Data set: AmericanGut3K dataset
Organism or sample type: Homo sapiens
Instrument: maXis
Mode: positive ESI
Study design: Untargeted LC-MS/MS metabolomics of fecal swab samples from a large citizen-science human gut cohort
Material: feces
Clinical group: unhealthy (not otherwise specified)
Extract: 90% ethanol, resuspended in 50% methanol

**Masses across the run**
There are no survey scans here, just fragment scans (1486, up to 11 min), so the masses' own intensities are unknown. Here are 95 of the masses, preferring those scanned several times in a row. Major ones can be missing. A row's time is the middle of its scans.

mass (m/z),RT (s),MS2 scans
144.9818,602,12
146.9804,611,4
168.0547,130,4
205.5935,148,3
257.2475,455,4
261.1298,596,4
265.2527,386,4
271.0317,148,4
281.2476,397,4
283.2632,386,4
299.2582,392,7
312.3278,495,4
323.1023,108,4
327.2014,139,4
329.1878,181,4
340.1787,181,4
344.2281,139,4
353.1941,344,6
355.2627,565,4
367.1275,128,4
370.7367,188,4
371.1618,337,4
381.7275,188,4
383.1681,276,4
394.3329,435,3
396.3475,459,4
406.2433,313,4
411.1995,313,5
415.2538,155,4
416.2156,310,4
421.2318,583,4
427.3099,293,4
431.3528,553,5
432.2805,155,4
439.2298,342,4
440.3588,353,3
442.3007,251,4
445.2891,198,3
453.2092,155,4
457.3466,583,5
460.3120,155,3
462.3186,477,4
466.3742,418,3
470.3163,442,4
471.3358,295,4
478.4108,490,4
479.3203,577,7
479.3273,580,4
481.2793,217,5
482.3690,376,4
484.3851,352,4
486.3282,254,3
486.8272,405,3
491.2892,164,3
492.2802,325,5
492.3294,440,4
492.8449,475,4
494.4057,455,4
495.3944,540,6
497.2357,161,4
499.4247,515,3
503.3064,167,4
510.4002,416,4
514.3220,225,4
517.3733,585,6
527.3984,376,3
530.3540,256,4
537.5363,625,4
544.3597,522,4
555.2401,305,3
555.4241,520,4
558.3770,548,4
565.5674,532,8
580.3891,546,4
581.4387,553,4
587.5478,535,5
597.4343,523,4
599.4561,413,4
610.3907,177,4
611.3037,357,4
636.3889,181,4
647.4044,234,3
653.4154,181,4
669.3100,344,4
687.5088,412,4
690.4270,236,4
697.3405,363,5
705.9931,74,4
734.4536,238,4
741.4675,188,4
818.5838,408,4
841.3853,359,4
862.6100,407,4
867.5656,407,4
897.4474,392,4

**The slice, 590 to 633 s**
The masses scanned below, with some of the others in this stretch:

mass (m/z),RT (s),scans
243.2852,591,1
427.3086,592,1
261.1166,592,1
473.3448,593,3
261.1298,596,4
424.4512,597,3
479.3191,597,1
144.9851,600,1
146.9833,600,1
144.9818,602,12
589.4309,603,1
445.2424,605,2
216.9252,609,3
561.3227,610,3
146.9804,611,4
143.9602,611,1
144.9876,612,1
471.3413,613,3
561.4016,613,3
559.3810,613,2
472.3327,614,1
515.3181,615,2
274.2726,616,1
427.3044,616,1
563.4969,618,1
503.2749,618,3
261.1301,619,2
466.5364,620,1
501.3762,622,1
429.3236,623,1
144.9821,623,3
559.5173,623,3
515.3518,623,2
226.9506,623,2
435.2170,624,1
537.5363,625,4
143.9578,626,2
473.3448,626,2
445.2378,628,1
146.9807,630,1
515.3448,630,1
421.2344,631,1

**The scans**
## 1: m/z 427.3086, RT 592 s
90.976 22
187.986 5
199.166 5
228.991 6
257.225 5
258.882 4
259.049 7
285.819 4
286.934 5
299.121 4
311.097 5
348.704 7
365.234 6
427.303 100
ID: Ion formula probably C25H39N4O2+. This scan alone may not settle the call.

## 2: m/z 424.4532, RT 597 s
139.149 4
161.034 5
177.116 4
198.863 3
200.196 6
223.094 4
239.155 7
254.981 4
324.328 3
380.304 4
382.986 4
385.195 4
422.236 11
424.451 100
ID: Ion formula probably C28H58NO+. This scan alone may not settle the call.

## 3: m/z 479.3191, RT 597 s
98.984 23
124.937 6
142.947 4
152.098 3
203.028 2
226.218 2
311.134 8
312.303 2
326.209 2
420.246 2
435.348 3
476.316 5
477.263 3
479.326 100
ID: Neutral losses: C3H9N to 420.246.

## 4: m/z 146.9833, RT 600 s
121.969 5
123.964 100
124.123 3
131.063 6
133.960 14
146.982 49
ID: Reads as inorganic or metal-containing ion.

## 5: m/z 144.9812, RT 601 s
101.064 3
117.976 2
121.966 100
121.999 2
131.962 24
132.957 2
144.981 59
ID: Reads as inorganic or metal-containing ion.

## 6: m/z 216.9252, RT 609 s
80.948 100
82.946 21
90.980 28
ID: Reads as inorganic or metal-containing ion.

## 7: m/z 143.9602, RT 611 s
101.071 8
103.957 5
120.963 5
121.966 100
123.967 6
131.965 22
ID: Reads as inorganic or metal-containing ion. This scan alone may not settle the call.

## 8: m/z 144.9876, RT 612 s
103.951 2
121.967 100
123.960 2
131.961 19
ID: Reads as inorganic or metal-containing ion.

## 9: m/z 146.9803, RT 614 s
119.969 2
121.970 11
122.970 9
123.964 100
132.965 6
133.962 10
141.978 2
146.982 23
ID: Reads as inorganic or metal-containing ion.

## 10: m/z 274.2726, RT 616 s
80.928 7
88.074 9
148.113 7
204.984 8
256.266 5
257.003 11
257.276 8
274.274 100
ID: Ion formula probably C16H36NO2+. This scan alone may not settle the call.

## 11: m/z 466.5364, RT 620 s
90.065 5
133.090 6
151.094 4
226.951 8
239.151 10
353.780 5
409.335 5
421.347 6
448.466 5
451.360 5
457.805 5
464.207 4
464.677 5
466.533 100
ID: Ion formula probably C32H68N+. This scan alone may not settle the call.

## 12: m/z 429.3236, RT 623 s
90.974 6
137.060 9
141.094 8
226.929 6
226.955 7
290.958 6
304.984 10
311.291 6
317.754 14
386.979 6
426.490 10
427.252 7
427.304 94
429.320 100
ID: Ion formula probably C24H45O6+. This scan alone may not settle the call.

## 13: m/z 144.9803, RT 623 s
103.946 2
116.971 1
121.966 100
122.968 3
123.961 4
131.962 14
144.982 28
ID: Reads as inorganic or metal-containing ion.

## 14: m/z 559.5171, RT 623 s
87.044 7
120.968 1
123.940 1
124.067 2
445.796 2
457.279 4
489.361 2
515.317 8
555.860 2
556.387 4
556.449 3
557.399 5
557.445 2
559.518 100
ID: Ion formula probably C34H68N2NaO2+. Another ion of the same compound would help confirm this.

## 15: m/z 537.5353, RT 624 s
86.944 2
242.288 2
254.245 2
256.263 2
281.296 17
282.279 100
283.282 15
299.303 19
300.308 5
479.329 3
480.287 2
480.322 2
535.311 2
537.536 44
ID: Ion C34H69N2O2+, likely [M+H]+ of C34H68N2O2; structure open. This scan alone may not settle the call.
Ranked candidates for C34H68N2O2 [M+H]+: N-[2-(hexadecanoylamino)ethyl]hexadecanamide, CCCCCCCCCCCCCCCC(=O)NCCNC(=O)CCCCCCCCCCCCCCC, p=0.45; other, p=0.55
Peak formulas, by exact mass: 537.536: C34H69N2O2+ (precursor); 282.279: C18H36NO+; 281.296: C18H37N2+

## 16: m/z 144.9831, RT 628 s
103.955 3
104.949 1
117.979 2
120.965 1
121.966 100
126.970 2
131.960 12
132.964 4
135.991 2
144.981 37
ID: Ion formula probably C5H2N2NaS+. This scan alone may not settle the call. Some main peaks are unassigned, so the spectrum may be mixed.

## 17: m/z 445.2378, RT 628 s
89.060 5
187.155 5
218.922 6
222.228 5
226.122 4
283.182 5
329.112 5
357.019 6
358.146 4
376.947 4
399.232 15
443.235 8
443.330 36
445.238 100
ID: Neutral losses: CH2O2 to 399.232. Small ions: 89.060 C4H9O2+.

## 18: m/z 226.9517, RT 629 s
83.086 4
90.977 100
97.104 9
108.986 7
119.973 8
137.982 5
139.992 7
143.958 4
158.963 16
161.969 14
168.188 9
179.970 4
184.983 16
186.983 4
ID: Reads as salt cluster ion.

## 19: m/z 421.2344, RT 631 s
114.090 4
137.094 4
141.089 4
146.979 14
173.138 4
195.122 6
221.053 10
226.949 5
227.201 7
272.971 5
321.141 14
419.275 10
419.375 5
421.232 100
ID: Ion formula probably C18H39NaO7P+.

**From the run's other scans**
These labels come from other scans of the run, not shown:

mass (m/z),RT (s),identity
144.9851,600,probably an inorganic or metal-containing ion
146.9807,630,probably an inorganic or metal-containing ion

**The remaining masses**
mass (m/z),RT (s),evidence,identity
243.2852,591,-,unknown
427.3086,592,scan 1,tentatively C25H39N4O2+
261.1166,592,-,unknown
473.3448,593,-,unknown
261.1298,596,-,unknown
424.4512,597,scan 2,tentatively C28H58NO+
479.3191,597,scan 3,unknown
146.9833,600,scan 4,probably an inorganic or metal-containing ion
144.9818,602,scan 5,probably an inorganic or metal-containing ion
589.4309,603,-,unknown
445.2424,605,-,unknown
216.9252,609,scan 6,probably an inorganic or metal-containing ion
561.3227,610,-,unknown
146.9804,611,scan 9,probably an inorganic or metal-containing ion
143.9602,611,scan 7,probably an inorganic or metal-containing ion
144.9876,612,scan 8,probably an inorganic or metal-containing ion
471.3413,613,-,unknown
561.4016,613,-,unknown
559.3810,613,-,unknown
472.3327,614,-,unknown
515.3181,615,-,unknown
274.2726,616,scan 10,tentatively C16H36NO2+
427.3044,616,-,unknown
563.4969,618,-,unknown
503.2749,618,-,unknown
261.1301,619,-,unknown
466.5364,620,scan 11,tentatively C32H68N+
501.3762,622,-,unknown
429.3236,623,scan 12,tentatively C24H45O6+
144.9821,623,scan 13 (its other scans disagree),probably an inorganic or metal-containing ion
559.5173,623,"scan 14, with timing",probably [M+Na]+ of the molecule that gives 537.5363 (C34H68N2O2)
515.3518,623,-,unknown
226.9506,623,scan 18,probably a salt cluster ion
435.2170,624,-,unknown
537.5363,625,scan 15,probably C34H68N2O2 [M+H]+
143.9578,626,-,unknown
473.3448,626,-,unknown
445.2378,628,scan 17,unknown
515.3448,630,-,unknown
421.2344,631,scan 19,tentatively C18H39NaO7P+

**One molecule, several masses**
- At 625 s, 2 masses probably come from one molecule, C34H68N2O2: 537.5363 [M+H]+ and 559.5173 [M+Na]+.